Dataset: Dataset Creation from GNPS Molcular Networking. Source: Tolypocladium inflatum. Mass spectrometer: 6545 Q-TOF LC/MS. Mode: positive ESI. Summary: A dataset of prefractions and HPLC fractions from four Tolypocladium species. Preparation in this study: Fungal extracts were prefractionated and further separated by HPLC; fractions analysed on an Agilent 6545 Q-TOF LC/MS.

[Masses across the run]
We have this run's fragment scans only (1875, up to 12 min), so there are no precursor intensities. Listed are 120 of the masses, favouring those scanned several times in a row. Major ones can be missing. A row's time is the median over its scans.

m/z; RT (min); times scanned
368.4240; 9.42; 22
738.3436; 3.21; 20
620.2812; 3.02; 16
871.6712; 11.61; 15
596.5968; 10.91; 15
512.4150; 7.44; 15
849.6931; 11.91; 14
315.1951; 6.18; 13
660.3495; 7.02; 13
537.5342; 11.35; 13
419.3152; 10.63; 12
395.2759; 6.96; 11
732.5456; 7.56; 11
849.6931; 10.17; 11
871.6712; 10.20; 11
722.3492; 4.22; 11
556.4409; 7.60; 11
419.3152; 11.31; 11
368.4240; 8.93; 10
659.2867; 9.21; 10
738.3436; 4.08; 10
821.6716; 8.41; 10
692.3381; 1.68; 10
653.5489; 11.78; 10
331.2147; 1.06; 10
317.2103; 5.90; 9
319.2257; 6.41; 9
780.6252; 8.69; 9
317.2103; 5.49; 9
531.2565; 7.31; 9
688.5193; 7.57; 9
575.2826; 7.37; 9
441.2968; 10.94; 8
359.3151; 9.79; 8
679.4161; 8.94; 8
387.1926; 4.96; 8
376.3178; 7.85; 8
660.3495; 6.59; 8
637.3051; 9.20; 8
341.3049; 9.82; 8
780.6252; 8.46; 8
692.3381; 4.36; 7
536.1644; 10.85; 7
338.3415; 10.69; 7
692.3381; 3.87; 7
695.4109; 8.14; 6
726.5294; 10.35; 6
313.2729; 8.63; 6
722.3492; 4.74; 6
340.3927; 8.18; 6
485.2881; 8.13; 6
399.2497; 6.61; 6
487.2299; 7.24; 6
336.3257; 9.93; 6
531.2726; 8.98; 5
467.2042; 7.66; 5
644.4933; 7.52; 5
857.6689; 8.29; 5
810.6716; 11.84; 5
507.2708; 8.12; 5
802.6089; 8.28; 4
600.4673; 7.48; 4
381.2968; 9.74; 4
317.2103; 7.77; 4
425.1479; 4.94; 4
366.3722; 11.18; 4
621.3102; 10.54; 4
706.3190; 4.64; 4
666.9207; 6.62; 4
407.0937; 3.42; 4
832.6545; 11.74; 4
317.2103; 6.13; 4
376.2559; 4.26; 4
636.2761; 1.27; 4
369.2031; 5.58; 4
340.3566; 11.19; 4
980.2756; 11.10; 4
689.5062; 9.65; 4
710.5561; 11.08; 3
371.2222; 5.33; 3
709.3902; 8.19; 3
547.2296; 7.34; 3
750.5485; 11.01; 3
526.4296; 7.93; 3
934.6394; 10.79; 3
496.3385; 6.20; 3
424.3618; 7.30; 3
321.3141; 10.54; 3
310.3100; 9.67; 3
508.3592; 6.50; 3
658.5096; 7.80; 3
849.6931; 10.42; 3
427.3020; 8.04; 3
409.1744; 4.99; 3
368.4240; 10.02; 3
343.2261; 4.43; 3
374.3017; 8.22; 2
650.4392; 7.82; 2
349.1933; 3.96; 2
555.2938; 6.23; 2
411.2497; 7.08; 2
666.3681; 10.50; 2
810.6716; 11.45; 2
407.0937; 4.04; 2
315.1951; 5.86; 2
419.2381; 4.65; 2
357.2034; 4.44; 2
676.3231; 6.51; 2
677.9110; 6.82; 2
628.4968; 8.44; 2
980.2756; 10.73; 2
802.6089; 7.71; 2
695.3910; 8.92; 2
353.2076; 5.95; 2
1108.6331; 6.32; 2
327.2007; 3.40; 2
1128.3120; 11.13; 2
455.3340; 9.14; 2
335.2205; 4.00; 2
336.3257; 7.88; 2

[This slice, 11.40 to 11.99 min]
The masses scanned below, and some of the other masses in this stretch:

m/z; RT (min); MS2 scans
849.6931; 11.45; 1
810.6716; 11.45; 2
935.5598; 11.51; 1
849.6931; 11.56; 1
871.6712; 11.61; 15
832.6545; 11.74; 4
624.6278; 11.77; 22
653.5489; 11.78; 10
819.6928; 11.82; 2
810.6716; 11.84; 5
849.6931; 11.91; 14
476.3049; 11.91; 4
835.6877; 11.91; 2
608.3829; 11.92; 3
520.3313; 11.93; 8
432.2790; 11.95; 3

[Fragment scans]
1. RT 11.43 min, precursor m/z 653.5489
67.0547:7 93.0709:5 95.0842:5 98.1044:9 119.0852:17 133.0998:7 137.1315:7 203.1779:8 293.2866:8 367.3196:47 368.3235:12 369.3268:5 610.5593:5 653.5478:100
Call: Likely formula C43H74O5 ([M+H-H2O]+, ion C43H73O4+). Estimated probability 0.82. Likely class: Glycerolipids. A better scan would help confirm this.
Peak formulas, by exact mass:
- 67.0547 C5H7+
- 119.0852 C9H11+
- 137.1315 C10H17+
- 203.1779 C15H23+
- 367.3196 C23H43O3+
- 653.5478 C43H73O4+ (precursor)

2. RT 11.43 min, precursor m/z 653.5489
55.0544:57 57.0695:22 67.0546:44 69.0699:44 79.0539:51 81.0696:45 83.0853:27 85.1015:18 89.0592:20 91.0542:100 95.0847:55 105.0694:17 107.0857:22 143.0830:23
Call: Likely formula C43H74O5 ([M+H-H2O]+, ion C43H73O4+). Estimated probability 0.84.
Peak formulas, by exact mass:
- 55.0544 C4H7+
- 57.0695 C4H9+
- 67.0546 C5H7+
- 69.0699 C5H9+
- 79.0539 C6H7+
- 81.0696 C6H9+
- 83.0853 C6H11+
- 85.1015 C6H13+
- 91.0542 C7H7+
- 95.0847 C7H11+
- 105.0694 C8H9+
- 107.0857 C8H11+

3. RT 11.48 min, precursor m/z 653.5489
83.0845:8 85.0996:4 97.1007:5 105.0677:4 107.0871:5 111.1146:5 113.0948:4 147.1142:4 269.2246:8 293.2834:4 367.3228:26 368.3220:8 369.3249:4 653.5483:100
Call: Best ion formula, uncertain: C43H73O4+.

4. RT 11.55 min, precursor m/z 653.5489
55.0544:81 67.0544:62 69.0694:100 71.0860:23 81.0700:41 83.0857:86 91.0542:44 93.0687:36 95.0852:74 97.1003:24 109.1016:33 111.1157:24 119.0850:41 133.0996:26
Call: Likely formula C43H74O5 ([M+H-H2O]+, ion C43H73O4+). Estimated probability 0.83.
Peak formulas, by exact mass:
- 55.0544 C4H7+
- 67.0544 C5H7+
- 69.0694 C5H9+
- 71.0860 C5H11+
- 81.0700 C6H9+
- 83.0857 C6H11+
- 91.0542 C7H7+
- 95.0852 C7H11+
- 97.1003 C7H13+
- 109.1016 C8H13+
- 111.1157 C8H15+
- 119.0850 C9H11+

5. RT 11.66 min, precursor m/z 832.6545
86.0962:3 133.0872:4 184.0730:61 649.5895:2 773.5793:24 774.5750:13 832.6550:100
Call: Best ion formula, uncertain: C50H91NO6P+. A better scan would help confirm this. Estimated probability 0.73.
Peak formulas, by exact mass:
- 86.0962 C5H12N+
- 184.0730 C5H15NO4P+
- 773.5793 C47H82O6P+ (C3H9N lost)
- 774.5750 C46H81NO6P+ (C4H10 lost)
- 832.6550 C50H91NO6P+ (precursor)

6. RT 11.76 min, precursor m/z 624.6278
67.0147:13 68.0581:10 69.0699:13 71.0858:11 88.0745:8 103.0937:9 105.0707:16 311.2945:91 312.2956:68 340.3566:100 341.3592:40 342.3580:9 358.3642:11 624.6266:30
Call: Composition C40H82NO3+; not identified further. Estimated probability 0.97. Likely class: Fatty Acyls. A better scan would help confirm this.
Structure candidates for C40H81NO3 [M+H]+, most likely first:
- 0.21 2-[2-hydroxyethyl(octadecyl)amino]ethyl octadecanoate, CCCCCCCCCCCCCCCCCCN(CCO)CCOC(=O)CCCCCCCCCCCCCCCCC
- 0.79 something else
Peak formulas, by exact mass:
- 69.0699 C5H9+
- 71.0858 C5H11+
- 105.0707 C8H9+
- 311.2945 C20H39O2+
- 340.3566 C22H46NO+
- 624.6266 C40H82NO3+ (precursor)

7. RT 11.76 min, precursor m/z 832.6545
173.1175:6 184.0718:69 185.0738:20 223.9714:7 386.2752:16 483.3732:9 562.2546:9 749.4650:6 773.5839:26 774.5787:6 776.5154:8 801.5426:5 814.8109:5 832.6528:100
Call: Best ion formula, uncertain: C50H91NO6P+. A better scan would help confirm this.

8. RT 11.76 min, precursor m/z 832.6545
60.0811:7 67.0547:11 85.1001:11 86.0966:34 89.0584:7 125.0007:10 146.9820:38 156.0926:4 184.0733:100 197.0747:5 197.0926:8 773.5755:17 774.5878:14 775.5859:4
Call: Best ion formula, uncertain: C50H91NO6P+. A better scan would help confirm this. Estimated probability 0.73.
Peak formulas, by exact mass:
- 60.0811 C3H10N+
- 67.0547 C5H7+
- 85.1001 C6H13+
- 86.0966 C5H12N+
- 184.0733 C5H15NO4P+
- 197.0926 C7H18O4P+
- 774.5878 C47H83O6P+•

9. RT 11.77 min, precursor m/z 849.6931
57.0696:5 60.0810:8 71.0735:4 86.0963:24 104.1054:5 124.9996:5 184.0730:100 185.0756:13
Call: Fragments with one fitting formula: 86.0963 C5H12N+, 60.0810 C3H10N+, 57.0696 C4H9+. Formula: undetermined. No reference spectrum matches.

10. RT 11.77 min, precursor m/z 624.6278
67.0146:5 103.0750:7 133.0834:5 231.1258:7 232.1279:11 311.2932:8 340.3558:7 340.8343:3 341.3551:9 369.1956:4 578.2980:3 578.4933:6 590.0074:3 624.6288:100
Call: Composition C40H82NO3+; not identified further. A better scan would help confirm this.

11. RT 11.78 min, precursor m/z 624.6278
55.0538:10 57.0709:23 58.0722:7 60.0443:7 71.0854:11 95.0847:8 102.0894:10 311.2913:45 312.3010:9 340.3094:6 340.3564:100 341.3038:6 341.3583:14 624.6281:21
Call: [M+H]+ of C40H81NO3; a weak lead is 2-[2-hydroxyethyl(octadecyl)amino]ethyl octadecanoate, CCCCCCCCCCCCCCCCCCN(CCO)CCOC(=O)CCCCCCCCCCCCCCCCC or something close to it. Estimated probability 0.52. Likely class: Fatty Acyls.
Structure candidates for C40H81NO3 [M+H]+, most likely first:
- 0.39 2-[2-hydroxyethyl(octadecyl)amino]ethyl octadecanoate, CCCCCCCCCCCCCCCCCCN(CCO)CCOC(=O)CCCCCCCCCCCCCCCCC
- 0.61 something else
Peak formulas, by exact mass:
- 55.0538 C4H7+
- 60.0443 C2H6NO+
- 71.0854 C5H11+
- 95.0847 C7H11+
- 340.3564 C22H46NO+
- 341.3038 C21H41O3+
- 624.6281 C40H82NO3+ (precursor)

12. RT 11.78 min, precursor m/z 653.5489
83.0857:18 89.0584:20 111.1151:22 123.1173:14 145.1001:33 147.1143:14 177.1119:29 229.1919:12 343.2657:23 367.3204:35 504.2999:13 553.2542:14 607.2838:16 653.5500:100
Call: Best ion formula, uncertain: C43H73O4+. A better scan would help confirm this.

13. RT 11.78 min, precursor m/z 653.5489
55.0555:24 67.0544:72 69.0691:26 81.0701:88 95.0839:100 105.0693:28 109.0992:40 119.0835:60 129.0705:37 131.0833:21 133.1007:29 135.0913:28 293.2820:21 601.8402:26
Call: Best ion formula, uncertain: C43H73O4+. A better scan would help confirm this.

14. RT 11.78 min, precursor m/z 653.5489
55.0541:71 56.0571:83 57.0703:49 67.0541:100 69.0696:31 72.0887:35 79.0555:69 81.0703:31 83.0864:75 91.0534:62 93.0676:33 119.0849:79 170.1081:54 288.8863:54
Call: Best ion formula, uncertain: C43H73O4+.
Peak formulas, by exact mass:
- 55.0541 C4H7+
- 57.0703 C4H9+
- 67.0541 C5H7+
- 69.0696 C5H9+
- 81.0703 C6H9+
- 83.0864 C6H11+
- 91.0534 C7H7+
- 119.0849 C9H11+
- 170.1081 C13H14+•

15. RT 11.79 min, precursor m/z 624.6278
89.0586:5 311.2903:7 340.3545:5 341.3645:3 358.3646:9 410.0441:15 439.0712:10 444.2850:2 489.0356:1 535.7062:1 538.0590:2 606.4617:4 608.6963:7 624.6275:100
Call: Composition C40H82NO3+; not identified further. A better scan would help confirm this.

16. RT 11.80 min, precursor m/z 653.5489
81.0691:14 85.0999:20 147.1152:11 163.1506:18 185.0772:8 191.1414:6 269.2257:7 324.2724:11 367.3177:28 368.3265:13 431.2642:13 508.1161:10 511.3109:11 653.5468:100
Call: Best ion formula, uncertain: C43H73O4+.

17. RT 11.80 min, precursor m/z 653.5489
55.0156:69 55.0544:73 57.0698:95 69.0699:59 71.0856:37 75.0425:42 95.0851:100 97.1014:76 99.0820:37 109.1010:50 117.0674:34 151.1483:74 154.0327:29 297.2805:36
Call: Best ion formula, uncertain: C43H73O4+.
Peak formulas, by exact mass:
- 55.0544 C4H7+
- 57.0698 C4H9+
- 69.0699 C5H9+
- 71.0856 C5H11+
- 95.0851 C7H11+
- 97.1014 C7H13+
- 109.1010 C8H13+
- 151.1483 C11H19+

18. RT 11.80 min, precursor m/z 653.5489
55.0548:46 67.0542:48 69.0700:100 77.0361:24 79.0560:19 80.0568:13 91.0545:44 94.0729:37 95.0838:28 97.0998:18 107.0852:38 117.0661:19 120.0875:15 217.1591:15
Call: Best ion formula, uncertain: C43H73O4+.
Peak formulas, by exact mass:
- 55.0548 C4H7+
- 67.0542 C5H7+
- 69.0700 C5H9+
- 91.0545 C7H7+
- 107.0852 C8H11+
- 217.1591 C15H21O+

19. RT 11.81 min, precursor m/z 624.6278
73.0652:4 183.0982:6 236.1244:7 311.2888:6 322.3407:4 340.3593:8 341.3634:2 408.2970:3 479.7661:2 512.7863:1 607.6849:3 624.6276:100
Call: Best ion formula, uncertain: C40H82NO3+.

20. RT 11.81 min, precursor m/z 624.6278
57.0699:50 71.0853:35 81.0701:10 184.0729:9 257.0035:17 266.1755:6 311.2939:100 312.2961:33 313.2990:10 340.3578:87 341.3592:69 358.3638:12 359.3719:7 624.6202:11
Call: [M+H]+ of C40H81NO3; a weak lead is 2-[2-hydroxyethyl(octadecyl)amino]ethyl octadecanoate, CCCCCCCCCCCCCCCCCCN(CCO)CCOC(=O)CCCCCCCCCCCCCCCCC or something close to it. Estimated probability 0.52.
Structure candidates for C40H81NO3 [M+H]+, most likely first:
- 0.39 2-[2-hydroxyethyl(octadecyl)amino]ethyl octadecanoate, CCCCCCCCCCCCCCCCCCN(CCO)CCOC(=O)CCCCCCCCCCCCCCCCC
- 0.61 something else
Peak formulas, by exact mass:
- 57.0699 C4H9+
- 71.0853 C5H11+
- 81.0701 C6H9+
- 311.2939 C20H39O2+
- 340.3578 C22H46NO+

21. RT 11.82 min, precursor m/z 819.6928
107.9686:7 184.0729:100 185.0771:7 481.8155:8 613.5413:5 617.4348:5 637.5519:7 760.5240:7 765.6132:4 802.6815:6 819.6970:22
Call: Likely the lipid PC O-38:1 (C46H92NO7P, [M+NH4]+). Estimated probability 0.74.
Peak formulas, by exact mass:
- 184.0729 C5H15NO4P+
- 637.5519 C36H78O6P+
- 819.6970 C46H96N2O7P+ (precursor)

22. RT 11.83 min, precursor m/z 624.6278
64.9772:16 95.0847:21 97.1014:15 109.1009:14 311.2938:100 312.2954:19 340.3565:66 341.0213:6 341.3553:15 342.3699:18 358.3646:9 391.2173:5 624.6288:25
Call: [M+H]+ of C40H81NO3; a weak lead is 2-[2-hydroxyethyl(octadecyl)amino]ethyl octadecanoate, CCCCCCCCCCCCCCCCCCN(CCO)CCOC(=O)CCCCCCCCCCCCCCCCC or something close to it. Estimated probability 0.52. Likely class: Fatty Acyls.
Structure candidates for C40H81NO3 [M+H]+, most likely first:
- 0.39 2-[2-hydroxyethyl(octadecyl)amino]ethyl octadecanoate, CCCCCCCCCCCCCCCCCCN(CCO)CCOC(=O)CCCCCCCCCCCCCCCCC
- 0.61 something else
Peak formulas, by exact mass:
- 95.0847 C7H11+
- 97.1014 C7H13+
- 109.1009 C8H13+
- 311.2938 C20H39O2+
- 340.3565 C22H46NO+
- 624.6288 C40H82NO3+ (precursor)

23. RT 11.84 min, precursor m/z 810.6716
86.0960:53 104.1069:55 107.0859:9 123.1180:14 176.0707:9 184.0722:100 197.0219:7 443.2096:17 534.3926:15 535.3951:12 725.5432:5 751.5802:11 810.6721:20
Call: Fragments with one fitting formula: 107.0859 C8H11+, 104.1069 C5H14NO+, 86.0960 C5H12N+. Formula: undetermined. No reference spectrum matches.

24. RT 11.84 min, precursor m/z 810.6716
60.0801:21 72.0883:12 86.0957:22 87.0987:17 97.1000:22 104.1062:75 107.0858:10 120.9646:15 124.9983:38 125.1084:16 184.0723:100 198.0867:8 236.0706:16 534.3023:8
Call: Fragments with one fitting formula: 107.0858 C8H11+, 104.1062 C5H14NO+, 97.1000 C7H13+, 86.0957 C5H12N+, 60.0801 C3H10N+. Formula: undetermined. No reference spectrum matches.

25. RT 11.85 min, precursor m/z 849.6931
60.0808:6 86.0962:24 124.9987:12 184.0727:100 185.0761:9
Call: Fragments with one fitting formula: 86.0962 C5H12N+, 60.0808 C3H10N+. Formula: undetermined. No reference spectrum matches.

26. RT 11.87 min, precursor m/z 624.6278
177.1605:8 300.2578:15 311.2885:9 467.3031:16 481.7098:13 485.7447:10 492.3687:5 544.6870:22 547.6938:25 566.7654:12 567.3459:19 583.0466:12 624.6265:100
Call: Best ion formula, uncertain: C40H82NO3+. A better scan would help confirm this. Some main peaks are unassigned, so the spectrum may be mixed.

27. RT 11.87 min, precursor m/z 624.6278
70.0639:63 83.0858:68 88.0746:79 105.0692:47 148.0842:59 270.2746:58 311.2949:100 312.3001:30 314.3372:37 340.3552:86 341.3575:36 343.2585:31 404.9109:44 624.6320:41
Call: Best ion formula, uncertain: C40H82NO3+.

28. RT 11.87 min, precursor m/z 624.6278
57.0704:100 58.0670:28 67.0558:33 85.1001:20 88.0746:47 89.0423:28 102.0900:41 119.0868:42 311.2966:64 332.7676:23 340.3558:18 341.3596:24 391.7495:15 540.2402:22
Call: Best ion formula, uncertain: C40H82NO3+.

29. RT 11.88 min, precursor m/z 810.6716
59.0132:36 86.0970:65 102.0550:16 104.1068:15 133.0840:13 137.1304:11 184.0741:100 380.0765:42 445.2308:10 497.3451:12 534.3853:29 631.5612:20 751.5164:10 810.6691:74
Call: Fragments with one fitting formula: 104.1068 C5H14NO+, 102.0550 C4H8NO2+, 86.0970 C5H12N+, 59.0132 C2H3O2+. Formula: undetermined. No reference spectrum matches.

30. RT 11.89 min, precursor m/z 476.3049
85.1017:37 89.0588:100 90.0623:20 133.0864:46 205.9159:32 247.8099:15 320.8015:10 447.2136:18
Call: [M+NH4]+ of C20H42O11, probably decaethylene glycol, OCCOCCOCCOCCOCCOCCOCCOCCOCCOCCO. Estimated probability 0.83. Likely class: Organooxygen compounds.
Structure candidates for C20H42O11 [M+NH4]+, most likely first:
- 0.83 decaethylene glycol, OCCOCCOCCOCCOCCOCCOCCOCCOCCOCCO
- 0.17 something else
Peak formulas, by exact mass:
- 85.1017 C6H13+
- 89.0588 C4H9O2+ (*CCOCCO)
- 133.0864 C6H13O3+ (*CCOCCOCCO)

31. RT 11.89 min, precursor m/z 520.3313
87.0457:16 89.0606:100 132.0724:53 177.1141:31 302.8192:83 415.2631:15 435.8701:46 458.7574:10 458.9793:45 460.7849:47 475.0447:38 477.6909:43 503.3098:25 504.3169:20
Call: Best ion formula, uncertain: C22H50NO12+. Some main peaks are unassigned, so the spectrum may be mixed.

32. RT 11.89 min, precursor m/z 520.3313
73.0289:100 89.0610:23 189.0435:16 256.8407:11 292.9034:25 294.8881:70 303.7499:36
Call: Tentatively undecaethylene glycol, OCCOCCOCCOCCOCCOCCOCCOCCOCCOCCOCCO (C22H46O12, [M+NH4]+). Some main peaks are unassigned, so the spectrum may be mixed.

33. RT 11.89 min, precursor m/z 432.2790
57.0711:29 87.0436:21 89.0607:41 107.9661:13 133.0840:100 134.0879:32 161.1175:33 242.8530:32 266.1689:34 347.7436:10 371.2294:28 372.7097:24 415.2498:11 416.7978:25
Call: Best ion formula, uncertain: C18H42NO10+. A better scan would help confirm this. Some main peaks are unassigned, so the spectrum may be mixed.

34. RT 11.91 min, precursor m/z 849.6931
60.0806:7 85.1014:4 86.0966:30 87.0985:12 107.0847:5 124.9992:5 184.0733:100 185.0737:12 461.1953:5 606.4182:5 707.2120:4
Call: Fragments with one fitting formula: 86.0966 C5H12N+, 60.0806 C3H10N+. Formula: undetermined. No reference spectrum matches.

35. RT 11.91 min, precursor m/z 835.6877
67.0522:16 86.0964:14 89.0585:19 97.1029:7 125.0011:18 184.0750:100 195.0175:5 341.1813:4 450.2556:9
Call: Best ion formula, uncertain: C46H96N2O8P+. Estimated probability 0.75.
Peak formulas, by exact mass:
- 86.0964 C5H12N+
- 184.0750 C12H10NO+
- 341.1813 C13H30N2O6P+

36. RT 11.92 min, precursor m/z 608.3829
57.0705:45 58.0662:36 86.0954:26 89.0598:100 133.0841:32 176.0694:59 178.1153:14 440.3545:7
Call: Best ion formula, uncertain: C26H58NO14+. Estimated probability 0.75.
Peak formulas, by exact mass:
- 57.0705 C4H9+
- 89.0598 C4H9O2+
- 176.0694 C10H10NO2+

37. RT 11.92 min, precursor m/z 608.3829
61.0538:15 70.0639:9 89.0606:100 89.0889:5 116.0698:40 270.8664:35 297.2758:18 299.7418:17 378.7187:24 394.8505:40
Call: Best ion formula, uncertain: C26H58NO14+. A better scan would help confirm this. Some main peaks are unassigned, so the spectrum may be mixed.

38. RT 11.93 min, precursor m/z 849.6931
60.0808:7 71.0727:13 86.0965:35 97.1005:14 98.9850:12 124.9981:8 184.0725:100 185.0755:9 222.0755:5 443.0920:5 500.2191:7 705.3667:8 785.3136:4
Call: Fragments with one fitting formula: 97.1005 C7H13+, 86.0965 C5H12N+, 60.0808 C3H10N+. Formula: undetermined. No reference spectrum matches.

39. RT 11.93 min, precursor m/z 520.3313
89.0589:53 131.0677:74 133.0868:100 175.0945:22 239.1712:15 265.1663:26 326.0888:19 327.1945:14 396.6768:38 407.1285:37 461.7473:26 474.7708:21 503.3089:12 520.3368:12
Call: Best ion formula, uncertain: C22H50NO12+. Some main peaks are unassigned, so the spectrum may be mixed.

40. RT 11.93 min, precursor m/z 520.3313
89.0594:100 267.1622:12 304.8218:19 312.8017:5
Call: Tentatively undecaethylene glycol, OCCOCCOCCOCCOCCOCCOCCOCCOCCOCCOCCO (C22H46O12, [M+NH4]+). Estimated probability 0.65.
Structure candidates for C22H46O12 [M+NH4]+, most likely first:
- 0.65 undecaethylene glycol, OCCOCCOCCOCCOCCOCCOCCOCCOCCOCCOCCO
- 0.35 something else
Peak formulas, by exact mass:
- 89.0594 C4H9O2+
- 267.1622 C18H21NO+•

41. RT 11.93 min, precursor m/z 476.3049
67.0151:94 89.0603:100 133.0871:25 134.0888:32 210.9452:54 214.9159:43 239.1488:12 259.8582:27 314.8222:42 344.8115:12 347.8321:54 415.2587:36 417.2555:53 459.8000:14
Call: [M+NH4]+ of C20H42O11, probably decaethylene glycol, OCCOCCOCCOCCOCCOCCOCCOCCOCCOCCO. Some main peaks are unassigned, so the spectrum may be mixed.

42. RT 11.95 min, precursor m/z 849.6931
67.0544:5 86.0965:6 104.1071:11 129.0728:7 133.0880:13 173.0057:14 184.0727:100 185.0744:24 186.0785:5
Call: Fragments with one fitting formula: 104.1071 C5H14NO+, 86.0965 C5H12N+, 67.0544 C5H7+. Formula: undetermined. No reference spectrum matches.

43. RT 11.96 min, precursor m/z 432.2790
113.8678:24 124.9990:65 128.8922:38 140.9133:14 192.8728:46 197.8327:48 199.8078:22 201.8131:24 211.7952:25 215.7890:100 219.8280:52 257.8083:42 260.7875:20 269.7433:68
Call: Composition C18H42NO10+; not identified further. A better scan would help confirm this. Some main peaks are unassigned, so the spectrum may be mixed.

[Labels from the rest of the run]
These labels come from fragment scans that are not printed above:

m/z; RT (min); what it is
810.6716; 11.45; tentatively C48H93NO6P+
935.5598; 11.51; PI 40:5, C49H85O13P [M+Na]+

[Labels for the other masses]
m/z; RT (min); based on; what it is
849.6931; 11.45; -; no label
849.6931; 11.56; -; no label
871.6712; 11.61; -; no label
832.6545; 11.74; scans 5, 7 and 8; tentatively C50H91NO6P+
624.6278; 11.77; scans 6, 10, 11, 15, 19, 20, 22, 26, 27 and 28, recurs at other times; tentatively 2-[2-hydroxyethyl(octadecyl)amino]ethyl octadecanoate or an isomer, C40H81NO3 [M+H]+, usually a lab contaminant (perhaps background, or a peak's tail)
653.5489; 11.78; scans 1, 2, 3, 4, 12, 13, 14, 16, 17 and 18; probably C43H74O5 [M+H-H2O]+
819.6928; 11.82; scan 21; likely PC O-38:1, C46H92NO7P [M+NH4]+
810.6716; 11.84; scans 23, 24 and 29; no label
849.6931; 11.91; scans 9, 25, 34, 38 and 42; no label
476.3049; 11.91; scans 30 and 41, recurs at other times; likely decaethylene glycol, C20H42O11 [M+NH4]+, usually a lab contaminant (perhaps background, or a peak's tail)
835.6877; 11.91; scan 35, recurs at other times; tentatively C46H96N2O8P+ (perhaps background, or a peak's tail)
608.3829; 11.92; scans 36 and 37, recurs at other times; tentatively C26H58NO14+ (perhaps background, or a peak's tail)
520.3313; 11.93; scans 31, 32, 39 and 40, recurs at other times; tentatively undecaethylene glycol, C22H46O12 [M+NH4]+ (the spectrum may be mixed), usually a lab contaminant (perhaps background, or a peak's tail)
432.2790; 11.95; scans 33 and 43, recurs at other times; tentatively C18H42NO10+ (the spectrum may be mixed) (perhaps background, or a peak's tail)